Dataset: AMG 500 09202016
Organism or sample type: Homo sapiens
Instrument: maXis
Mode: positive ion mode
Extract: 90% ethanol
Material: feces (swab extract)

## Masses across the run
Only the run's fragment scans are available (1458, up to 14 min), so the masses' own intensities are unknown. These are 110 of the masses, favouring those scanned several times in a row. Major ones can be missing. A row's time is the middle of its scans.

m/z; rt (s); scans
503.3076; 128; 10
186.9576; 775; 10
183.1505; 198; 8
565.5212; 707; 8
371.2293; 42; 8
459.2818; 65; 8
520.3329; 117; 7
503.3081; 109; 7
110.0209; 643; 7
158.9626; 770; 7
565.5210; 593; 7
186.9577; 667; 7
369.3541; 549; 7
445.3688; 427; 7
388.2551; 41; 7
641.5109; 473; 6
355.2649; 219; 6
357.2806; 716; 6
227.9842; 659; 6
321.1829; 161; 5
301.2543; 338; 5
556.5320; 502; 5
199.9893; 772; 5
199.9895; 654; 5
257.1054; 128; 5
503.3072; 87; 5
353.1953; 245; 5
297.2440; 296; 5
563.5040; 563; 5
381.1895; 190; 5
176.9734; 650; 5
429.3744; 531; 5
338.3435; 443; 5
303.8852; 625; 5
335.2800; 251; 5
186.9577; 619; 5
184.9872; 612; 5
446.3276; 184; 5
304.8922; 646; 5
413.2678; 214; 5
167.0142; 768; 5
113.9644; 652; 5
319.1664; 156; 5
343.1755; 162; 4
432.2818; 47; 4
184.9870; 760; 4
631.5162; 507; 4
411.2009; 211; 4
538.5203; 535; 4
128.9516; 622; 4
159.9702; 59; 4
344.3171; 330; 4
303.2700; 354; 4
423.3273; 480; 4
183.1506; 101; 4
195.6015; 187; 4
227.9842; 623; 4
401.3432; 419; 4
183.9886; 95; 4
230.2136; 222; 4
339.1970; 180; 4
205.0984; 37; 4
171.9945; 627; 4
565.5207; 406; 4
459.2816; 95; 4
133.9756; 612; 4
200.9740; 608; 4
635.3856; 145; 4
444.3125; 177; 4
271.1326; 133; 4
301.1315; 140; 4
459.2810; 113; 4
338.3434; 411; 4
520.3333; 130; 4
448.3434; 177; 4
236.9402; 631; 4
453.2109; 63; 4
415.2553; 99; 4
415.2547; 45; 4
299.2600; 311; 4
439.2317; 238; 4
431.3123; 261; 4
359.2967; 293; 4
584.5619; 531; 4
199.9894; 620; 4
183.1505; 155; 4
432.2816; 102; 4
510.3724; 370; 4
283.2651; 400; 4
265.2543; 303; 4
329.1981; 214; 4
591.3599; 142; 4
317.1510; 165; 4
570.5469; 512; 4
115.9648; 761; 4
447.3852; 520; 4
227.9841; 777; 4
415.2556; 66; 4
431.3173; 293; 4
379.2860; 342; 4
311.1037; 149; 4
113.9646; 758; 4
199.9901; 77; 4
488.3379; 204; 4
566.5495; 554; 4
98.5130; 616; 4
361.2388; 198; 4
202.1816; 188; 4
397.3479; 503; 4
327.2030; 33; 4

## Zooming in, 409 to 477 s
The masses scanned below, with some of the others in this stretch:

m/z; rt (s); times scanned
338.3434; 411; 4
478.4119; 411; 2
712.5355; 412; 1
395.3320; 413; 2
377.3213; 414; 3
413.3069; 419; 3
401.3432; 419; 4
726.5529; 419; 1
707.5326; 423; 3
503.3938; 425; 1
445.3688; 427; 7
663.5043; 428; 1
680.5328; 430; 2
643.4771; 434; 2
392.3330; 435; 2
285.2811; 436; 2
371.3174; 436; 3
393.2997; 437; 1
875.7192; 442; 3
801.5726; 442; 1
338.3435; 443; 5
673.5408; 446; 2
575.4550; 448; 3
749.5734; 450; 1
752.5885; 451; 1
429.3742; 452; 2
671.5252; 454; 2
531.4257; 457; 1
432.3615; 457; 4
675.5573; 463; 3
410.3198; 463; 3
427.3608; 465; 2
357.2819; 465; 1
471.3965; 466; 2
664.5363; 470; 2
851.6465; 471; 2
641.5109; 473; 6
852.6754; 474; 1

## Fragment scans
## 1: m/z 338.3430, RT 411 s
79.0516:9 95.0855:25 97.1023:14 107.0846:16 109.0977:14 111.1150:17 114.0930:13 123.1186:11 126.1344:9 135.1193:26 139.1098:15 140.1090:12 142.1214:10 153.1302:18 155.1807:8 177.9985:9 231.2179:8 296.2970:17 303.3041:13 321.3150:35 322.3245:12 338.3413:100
Likely the lipid FA 22:1 amide (C22H43NO, [M+H]+).

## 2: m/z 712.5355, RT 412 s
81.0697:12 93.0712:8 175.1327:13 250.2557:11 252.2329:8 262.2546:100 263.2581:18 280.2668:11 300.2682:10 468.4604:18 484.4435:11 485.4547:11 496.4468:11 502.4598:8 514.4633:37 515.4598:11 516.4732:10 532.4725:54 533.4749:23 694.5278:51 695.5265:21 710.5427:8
Likely the lipid HexCer 34:3;O3 (C40H73NO9, [M+H]+).
Annotated peaks:
- 694.5278 C40H72NO8+ (loss of H2O)
- 515.4598 C38H59+
- 514.4633 C34H60NO2+ (loss of C6H14O7)
- 468.4604 C33H58N+
- 280.2668 C18H34NO+
- 262.2546 C18H32N+
- 252.2329 C16H30NO+
- 250.2557 C17H32N+
- 175.1327 C9H19O3+
- 93.0712 C7H9+
- 81.0697 C6H9+

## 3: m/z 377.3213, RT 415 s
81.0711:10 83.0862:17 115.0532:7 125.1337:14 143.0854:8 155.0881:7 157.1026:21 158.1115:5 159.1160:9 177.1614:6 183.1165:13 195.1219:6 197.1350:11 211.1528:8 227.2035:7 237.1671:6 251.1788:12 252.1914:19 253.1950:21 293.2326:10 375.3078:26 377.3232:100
Ion formula probably C28H41+.

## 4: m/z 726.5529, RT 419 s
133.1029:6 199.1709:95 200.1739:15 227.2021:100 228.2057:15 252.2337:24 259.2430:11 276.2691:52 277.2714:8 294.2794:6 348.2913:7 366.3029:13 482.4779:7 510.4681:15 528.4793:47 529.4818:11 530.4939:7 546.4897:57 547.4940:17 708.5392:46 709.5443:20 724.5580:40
Likely the lipid HexCer 35:3;O3 (C41H75NO9, [M+H]+).
Annotated peaks:
- 708.5392 C41H74NO8+ (loss of H2O)
- 546.4897 C35H64NO3+ (loss of C6H12O6)
- 530.4939 C35H64NO2+ (loss of C6H12O7)
- 528.4793 C35H62NO2+ (loss of C6H14O7)
- 482.4779 C34H60N+
- 366.3029 C22H40NO3+
- 348.2913 C22H38NO2+
- 294.2794 C19H36NO+
- 276.2691 C19H34N+
- 259.2430 C19H31+
- 252.2337 C16H30NO+
- 227.2021 C14H27O2+
- 199.1709 C12H23O2+
- 133.1029 C10H13+

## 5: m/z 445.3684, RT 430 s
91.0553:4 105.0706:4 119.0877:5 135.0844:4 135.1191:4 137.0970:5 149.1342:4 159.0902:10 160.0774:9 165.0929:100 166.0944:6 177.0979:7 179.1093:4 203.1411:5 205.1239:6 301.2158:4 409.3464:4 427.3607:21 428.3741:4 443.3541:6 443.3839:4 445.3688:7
Likely formula C29H48O3 ([M+H]+, ion C29H49O3+). Likely class: Prenol lipids.
Annotated peaks:
- 445.3688 C29H49O3+ (precursor)
- 427.3607 C29H47O2+ (loss of H2O)
- 205.1239 C13H17O2+
- 165.0929 C10H13O2+
- 149.1342 C11H17+
- 137.0970 C9H13O+
- 119.0877 C9H11+
- 105.0706 C8H9+

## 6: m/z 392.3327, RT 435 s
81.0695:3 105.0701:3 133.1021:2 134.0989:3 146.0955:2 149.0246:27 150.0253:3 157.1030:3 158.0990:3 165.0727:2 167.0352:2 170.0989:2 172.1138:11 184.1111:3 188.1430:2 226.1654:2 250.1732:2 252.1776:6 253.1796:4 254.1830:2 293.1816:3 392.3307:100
Fragments with one fitting formula: 172.1138 C12H14N+, 157.1030 C12H13+, 133.1021 C10H13+.

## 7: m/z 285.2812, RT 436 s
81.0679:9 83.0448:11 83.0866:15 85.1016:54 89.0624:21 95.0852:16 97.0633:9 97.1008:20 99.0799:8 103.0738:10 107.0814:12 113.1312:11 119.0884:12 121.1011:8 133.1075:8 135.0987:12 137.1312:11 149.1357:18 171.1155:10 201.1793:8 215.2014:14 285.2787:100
Ion formula probably C18H37O2+.

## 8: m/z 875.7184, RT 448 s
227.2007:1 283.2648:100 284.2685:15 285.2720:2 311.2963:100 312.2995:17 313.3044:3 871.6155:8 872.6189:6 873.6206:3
Tentatively CCCCCCCCCCCCCCCCCC(=O)OCCOCCOCCOCCOCCOCCOCCOCCOC(=O)CCCCCCCCCCCCCCC or a related isomer (C50H98O11, [M+H]+).
Ranked candidates for C50H98O11 [M+H]+:
- 0.40 CCCCCCCCCCCCCCCCCC(=O)OCCOCCOCCOCCOCCOCCOCCOCCOC(=O)CCCCCCCCCCCCCCC
- 0.60 not listed
Annotated peaks:
- 311.2963 C20H39O2+
- 283.2648 C18H35O2+

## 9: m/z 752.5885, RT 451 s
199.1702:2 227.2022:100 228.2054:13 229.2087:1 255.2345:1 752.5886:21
Tentatively CCCCCCCCCCCC(=O)OCCOCCOCCOCCOCCOCCOCCOCCOC(=O)CCCCCCCCCCC or a related isomer (C40H78O11, [M+NH4]+).
Annotated peaks:
- 752.5886 C40H82NO11+ (precursor)
- 227.2022 C14H27O2+

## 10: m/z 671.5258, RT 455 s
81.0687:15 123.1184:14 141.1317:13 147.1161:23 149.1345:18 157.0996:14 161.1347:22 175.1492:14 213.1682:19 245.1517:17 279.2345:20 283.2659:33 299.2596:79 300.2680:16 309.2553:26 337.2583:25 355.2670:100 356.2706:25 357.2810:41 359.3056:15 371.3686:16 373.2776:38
Likely formula C42H70O6 ([M+H]+, ion C42H71O6+). Likely class: Steroids and steroid derivatives.
Annotated peaks:
- 373.2776 C24H37O3+
- 371.3686 C27H47+
- 357.2810 C24H37O2+
- 355.2670 C24H35O2+
- 337.2583 C17H37O6+
- 299.2596 C18H35O3+
- 283.2659 C18H35O2+
- 279.2345 C18H31O2+
- 175.1492 C13H19+
- 161.1347 C12H17+
- 149.1345 C11H17+
- 123.1184 C9H15+

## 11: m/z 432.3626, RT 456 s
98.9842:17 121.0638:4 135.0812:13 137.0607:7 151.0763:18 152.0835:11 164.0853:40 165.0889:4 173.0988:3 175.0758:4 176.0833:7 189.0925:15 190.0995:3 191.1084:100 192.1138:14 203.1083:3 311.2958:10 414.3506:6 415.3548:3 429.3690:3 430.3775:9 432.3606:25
Tentative formulas, best first: C26H46N3O2+, score 0.34.

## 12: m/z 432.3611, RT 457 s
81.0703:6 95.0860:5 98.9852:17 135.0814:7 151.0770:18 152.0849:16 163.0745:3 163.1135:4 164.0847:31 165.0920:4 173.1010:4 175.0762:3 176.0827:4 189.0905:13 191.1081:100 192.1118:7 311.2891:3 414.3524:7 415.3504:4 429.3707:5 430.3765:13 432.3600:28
Tentative formulas, best first: C26H46N3O2+, score 0.68. The first would be C26H45N3O2 as [M+H]+. If C26H46N3O2+: assigned ions: 414.3524 C26H44N3O+, 191.1081 C12H15O2+, 176.0827 C9H10N3O+, 163.1135 C11H15O+, 151.0770 C9H11O2+, 135.0814 C9H11O+, 95.0860 C7H11+, 81.0703 C6H9+.

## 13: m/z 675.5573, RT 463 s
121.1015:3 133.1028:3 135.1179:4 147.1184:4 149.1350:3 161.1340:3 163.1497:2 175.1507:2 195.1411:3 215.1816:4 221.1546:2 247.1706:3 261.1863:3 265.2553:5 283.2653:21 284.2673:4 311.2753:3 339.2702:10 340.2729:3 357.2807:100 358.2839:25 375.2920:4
Likely formula C42H74O6 ([M+H]+, ion C42H75O6+). Likely class: Steroids and steroid derivatives.
Ranked candidates for C42H74O6 [M+H]+:
- 0.08 CCCCCCC(O)CCCCCCCCCCC(=O)OC1CCC2(C)C(CCC3C2CC(O)C2(C)C(C(C)CCC(=O)O)CCC32)C1 (in silico)
- 0.06 CCCCCCC(O)CCCCCCCCCCC(=O)OC1CCC2(C)C(C1)CC(O)C1C2CCC2(C)C(C(C)CCC(=O)O)CCC12 (in silico)
- 0.86 not listed
Annotated peaks:
- 357.2807 C24H37O2+
- 339.2702 C24H35O+
- 283.2653 C18H35O2+
- 265.2553 C18H33O+
- 147.1184 C11H15+

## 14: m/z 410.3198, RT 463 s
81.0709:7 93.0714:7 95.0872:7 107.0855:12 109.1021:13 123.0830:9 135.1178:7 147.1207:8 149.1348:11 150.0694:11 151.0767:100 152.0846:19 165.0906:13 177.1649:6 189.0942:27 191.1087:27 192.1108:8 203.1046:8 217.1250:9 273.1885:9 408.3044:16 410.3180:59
Fragments with one fitting formula: 149.1348 C11H17+, 135.1178 C10H15+, 109.1021 C8H13+, 95.0872 C7H11+, 93.0714 C7H9+, 81.0709 C6H9+.

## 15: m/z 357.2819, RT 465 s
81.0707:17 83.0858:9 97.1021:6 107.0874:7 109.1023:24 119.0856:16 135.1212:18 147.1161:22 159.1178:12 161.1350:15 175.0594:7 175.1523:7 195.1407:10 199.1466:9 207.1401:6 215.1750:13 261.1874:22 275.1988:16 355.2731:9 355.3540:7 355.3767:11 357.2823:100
Ion formula probably C24H37O2+. Possibly formed in the source.

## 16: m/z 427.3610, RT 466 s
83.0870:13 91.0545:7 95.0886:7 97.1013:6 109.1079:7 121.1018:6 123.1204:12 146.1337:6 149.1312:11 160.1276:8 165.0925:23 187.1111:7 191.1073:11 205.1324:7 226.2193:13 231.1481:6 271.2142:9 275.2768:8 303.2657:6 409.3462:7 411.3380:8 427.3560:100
Ion formula probably C29H47O2+. This scan alone may not settle the call.

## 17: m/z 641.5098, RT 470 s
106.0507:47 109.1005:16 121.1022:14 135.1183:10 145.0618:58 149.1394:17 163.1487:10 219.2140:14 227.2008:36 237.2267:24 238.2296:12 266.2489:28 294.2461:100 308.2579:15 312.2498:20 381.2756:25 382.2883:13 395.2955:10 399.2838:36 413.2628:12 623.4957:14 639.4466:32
Likely formula C36H68N2O7 ([M+H]+, ion C36H69N2O7+). Likely class: Carboxylic acids and derivatives.
Ranked candidates for C36H68N2O7 [M+H]+:
- 0.13 CC(C)CCCCCCCCCCCC(=O)OC(CCCCCCCCCCC(C)C)CC(=O)NCC(=O)NC(CO)C(=O)O
- 0.11 NAGlySer 15:0/16:0, CCCCCCCCCCCCCCC(=O)OC(CCCCCCCC)CCCCCCC(=O)NCC(=O)NC(CO)C(=O)O
- 0.09 Topostin D (D640), CCCCCCCCCCCCCC(CC(=O)NCC(=O)NC(CO)C(=O)O)OC(=O)CCCCCCCCCCCC(C)C
- 0.67 not listed
Annotated peaks:
- 395.2955 C22H39N2O4+
- 381.2756 C21H37N2O4+
- 308.2579 C19H34NO2+
- 294.2461 C18H32NO2+
- 266.2489 C17H32NO+
- 227.2008 C14H27O2+
- 219.2140 C16H27+
- 163.1487 C12H19+
- 145.0618 C5H9N2O3+
- 135.1183 C10H15+
- 121.1022 C9H13+
- 109.1005 C8H13+
- 106.0507 C3H8NO3+

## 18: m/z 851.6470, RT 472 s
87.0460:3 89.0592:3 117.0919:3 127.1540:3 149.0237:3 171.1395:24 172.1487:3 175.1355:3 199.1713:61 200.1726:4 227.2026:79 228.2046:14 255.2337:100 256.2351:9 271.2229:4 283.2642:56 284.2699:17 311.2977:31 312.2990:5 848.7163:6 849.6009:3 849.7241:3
Ion formula probably C46H91O13+. Another ion of the same compound would help confirm this.
Annotated peaks:
- 311.2977 C20H39O2+
- 283.2642 C18H35O2+
- 255.2337 C16H31O2+
- 227.2026 C14H27O2+
- 199.1713 C12H23O2+
- 171.1395 C10H19O2+

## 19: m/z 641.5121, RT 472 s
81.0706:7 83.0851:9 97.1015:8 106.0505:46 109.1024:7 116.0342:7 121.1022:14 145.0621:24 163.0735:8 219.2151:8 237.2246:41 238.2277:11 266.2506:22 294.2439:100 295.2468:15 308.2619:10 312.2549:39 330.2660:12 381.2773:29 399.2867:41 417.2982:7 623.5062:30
Likely formula C36H68N2O7 ([M+H]+, ion C36H69N2O7+). Likely class: Carboxylic acids and derivatives.
Ranked candidates for C36H68N2O7 [M+H]+:
- 0.14 Topostin D (D640), CCCCCCCCCCCCCC(CC(=O)NCC(=O)NC(CO)C(=O)O)OC(=O)CCCCCCCCCCCC(C)C
- 0.14 CC(C)CCCCCCCCCCCC(=O)OC(CCCCCCCCCCC(C)C)CC(=O)NCC(=O)NC(CO)C(=O)O
- 0.04 NAGlySer 15:0/16:0, CCCCCCCCCCCCCCC(=O)OC(CCCCCCCC)CCCCCCC(=O)NCC(=O)NC(CO)C(=O)O
- 0.68 not listed
Annotated peaks:
- 623.5062 C36H67N2O6+ (loss of H2O)
- 417.2982 C21H41N2O6+
- 399.2867 C21H39N2O5+
- 381.2773 C21H37N2O4+
- 330.2660 C18H36NO4+
- 312.2549 C18H34NO3+
- 308.2619 C19H34NO2+
- 294.2439 C18H32NO2+
- 266.2506 C17H32NO+
- 237.2246 C16H29O+
- 163.0735 C5H11N2O4+
- 145.0621 C5H9N2O3+
- 121.1022 C9H13+
- 116.0342 C4H6NO3+
- 109.1024 C8H13+
- 106.0505 C3H8NO3+
- 97.1015 C7H13+
- 83.0851 C6H11+
- 81.0706 C6H9+

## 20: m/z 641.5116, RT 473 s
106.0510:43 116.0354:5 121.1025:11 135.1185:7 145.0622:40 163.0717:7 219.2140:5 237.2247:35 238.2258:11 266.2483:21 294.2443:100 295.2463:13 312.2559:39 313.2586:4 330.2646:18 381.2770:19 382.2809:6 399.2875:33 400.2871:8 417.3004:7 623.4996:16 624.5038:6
Likely formula C36H68N2O7 ([M+H]+, ion C36H69N2O7+). Likely class: Carboxylic acids and derivatives.
Ranked candidates for C36H68N2O7 [M+H]+:
- 0.14 Topostin D (D640), CCCCCCCCCCCCCC(CC(=O)NCC(=O)NC(CO)C(=O)O)OC(=O)CCCCCCCCCCCC(C)C
- 0.14 CC(C)CCCCCCCCCCCC(=O)OC(CCCCCCCCCCC(C)C)CC(=O)NCC(=O)NC(CO)C(=O)O
- 0.04 NAGlySer 15:0/16:0, CCCCCCCCCCCCCCC(=O)OC(CCCCCCCC)CCCCCCC(=O)NCC(=O)NC(CO)C(=O)O
- 0.68 not listed
Annotated peaks:
- 623.4996 C36H67N2O6+ (loss of H2O)
- 417.3004 C21H41N2O6+
- 399.2875 C21H39N2O5+
- 381.2770 C21H37N2O4+
- 330.2646 C18H36NO4+
- 312.2559 C18H34NO3+
- 294.2443 C18H32NO2+
- 266.2483 C17H32NO+
- 237.2247 C16H29O+
- 219.2140 C16H27+
- 163.0717 C5H11N2O4+
- 145.0622 C5H9N2O3+
- 135.1185 C10H15+
- 121.1025 C9H13+
- 116.0354 C4H6NO3+
- 106.0510 C3H8NO3+

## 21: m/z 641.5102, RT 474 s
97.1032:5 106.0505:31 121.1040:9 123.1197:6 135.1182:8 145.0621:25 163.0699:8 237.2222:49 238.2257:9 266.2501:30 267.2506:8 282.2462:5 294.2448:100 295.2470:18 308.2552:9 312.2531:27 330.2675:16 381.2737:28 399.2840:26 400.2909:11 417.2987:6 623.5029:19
Likely formula C36H68N2O7 ([M+H]+, ion C36H69N2O7+). Likely class: Carboxylic acids and derivatives.
Ranked candidates for C36H68N2O7 [M+H]+:
- 0.21 Topostin D (D640), CCCCCCCCCCCCCC(CC(=O)NCC(=O)NC(CO)C(=O)O)OC(=O)CCCCCCCCCCCC(C)C
- 0.20 CC(C)CCCCCCCCCCCC(=O)OC(CCCCCCCCCCC(C)C)CC(=O)NCC(=O)NC(CO)C(=O)O
- 0.13 NAGlySer 15:0/16:0, CCCCCCCCCCCCCCC(=O)OC(CCCCCCCC)CCCCCCC(=O)NCC(=O)NC(CO)C(=O)O
- 0.46 not listed
Annotated peaks:
- 623.5029 C36H67N2O6+ (loss of H2O)
- 417.2987 C21H41N2O6+
- 330.2675 C18H36NO4+
- 312.2531 C18H34NO3+
- 294.2448 C18H32NO2+
- 282.2462 C17H32NO2+
- 266.2501 C17H32NO+
- 237.2222 C16H29O+
- 145.0621 C5H9N2O3+
- 135.1182 C10H15+
- 106.0505 C3H8NO3+
- 97.1032 C7H13+

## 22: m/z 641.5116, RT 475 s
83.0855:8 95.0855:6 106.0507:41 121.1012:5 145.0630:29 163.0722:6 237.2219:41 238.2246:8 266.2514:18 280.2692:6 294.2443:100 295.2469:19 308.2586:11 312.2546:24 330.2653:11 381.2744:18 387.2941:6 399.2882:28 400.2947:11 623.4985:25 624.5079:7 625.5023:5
Likely formula C36H68N2O7 ([M+H]+, ion C36H69N2O7+).
Ranked candidates for C36H68N2O7 [M+H]+:
- 0.14 Topostin D (D640), CCCCCCCCCCCCCC(CC(=O)NCC(=O)NC(CO)C(=O)O)OC(=O)CCCCCCCCCCCC(C)C
- 0.14 CC(C)CCCCCCCCCCCC(=O)OC(CCCCCCCCCCC(C)C)CC(=O)NCC(=O)NC(CO)C(=O)O
- 0.04 NAGlySer 15:0/16:0, CCCCCCCCCCCCCCC(=O)OC(CCCCCCCC)CCCCCCC(=O)NCC(=O)NC(CO)C(=O)O
- 0.68 not listed
Annotated peaks:
- 623.4985 C36H67N2O6+ (loss of H2O)
- 399.2882 C21H39N2O5+
- 330.2653 C18H36NO4+
- 312.2546 C18H34NO3+
- 308.2586 C19H34NO2+
- 294.2443 C18H32NO2+
- 266.2514 C17H32NO+
- 237.2219 C16H29O+
- 163.0722 C5H11N2O4+
- 145.0630 C5H9N2O3+
- 121.1012 C9H13+
- 106.0507 C3H8NO3+
- 95.0855 C7H11+
- 83.0855 C6H11+

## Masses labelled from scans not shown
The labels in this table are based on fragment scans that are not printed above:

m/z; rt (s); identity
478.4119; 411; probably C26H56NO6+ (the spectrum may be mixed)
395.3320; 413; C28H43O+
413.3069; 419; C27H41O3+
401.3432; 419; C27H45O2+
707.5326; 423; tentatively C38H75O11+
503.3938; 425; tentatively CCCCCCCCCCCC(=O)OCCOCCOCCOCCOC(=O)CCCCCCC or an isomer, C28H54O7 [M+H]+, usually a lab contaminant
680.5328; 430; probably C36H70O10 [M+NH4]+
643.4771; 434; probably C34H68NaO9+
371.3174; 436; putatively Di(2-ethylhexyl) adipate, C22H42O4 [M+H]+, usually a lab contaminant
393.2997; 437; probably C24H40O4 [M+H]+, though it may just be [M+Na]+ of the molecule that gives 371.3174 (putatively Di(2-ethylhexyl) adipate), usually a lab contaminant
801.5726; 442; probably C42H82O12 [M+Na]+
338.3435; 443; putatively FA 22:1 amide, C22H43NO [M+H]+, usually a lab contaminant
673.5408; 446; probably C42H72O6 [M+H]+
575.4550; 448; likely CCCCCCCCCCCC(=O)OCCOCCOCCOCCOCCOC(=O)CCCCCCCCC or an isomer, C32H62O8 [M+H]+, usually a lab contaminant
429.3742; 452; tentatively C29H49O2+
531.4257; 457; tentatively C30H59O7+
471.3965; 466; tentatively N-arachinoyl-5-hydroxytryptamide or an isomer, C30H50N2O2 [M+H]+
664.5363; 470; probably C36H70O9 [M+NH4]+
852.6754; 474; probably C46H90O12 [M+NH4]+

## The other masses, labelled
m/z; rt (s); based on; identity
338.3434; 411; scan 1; likely FA 22:1 amide, C22H43NO [M+H]+, usually a lab contaminant
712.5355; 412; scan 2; likely HexCer 34:3;O3, C40H73NO9 [M+H]+
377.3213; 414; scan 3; tentatively C28H41+
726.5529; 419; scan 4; likely HexCer 35:3;O3, C41H75NO9 [M+H]+
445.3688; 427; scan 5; probably C29H48O3 [M+H]+
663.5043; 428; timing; probably [M+H]+ of the molecule that gives 680.5328 (C36H70O10)
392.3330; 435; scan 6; not assigned
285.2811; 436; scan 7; tentatively C18H37O2+
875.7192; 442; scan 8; tentatively CCCCCCCCCCCCCCCCCC(=O)OCCOCCOCCOCCOCCOCCOCCOCCOC(=O)CCCCCCCCCCCCCCC or an isomer, C50H98O11 [M+H]+, usually a lab contaminant
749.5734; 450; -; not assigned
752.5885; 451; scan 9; tentatively CCCCCCCCCCCC(=O)OCCOCCOCCOCCOCCOCCOCCOCCOC(=O)CCCCCCCCCCC or an isomer, C40H78O11 [M+NH4]+, usually a lab contaminant
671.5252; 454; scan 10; probably C42H70O6 [M+H]+
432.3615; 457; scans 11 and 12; not assigned
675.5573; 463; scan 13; probably C42H74O6 [M+H]+
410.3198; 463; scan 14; not assigned
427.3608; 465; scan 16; tentatively C29H47O2+
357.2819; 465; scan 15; tentatively C24H37O2+
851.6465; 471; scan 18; tentatively C46H91O13+
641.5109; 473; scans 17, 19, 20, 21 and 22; probably C36H68N2O7 [M+H]+

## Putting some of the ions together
- At 430 s, 2 masses probably come from one molecule, C36H70O10: 680.5328 [M+NH4]+ and 663.5043 [M+H]+.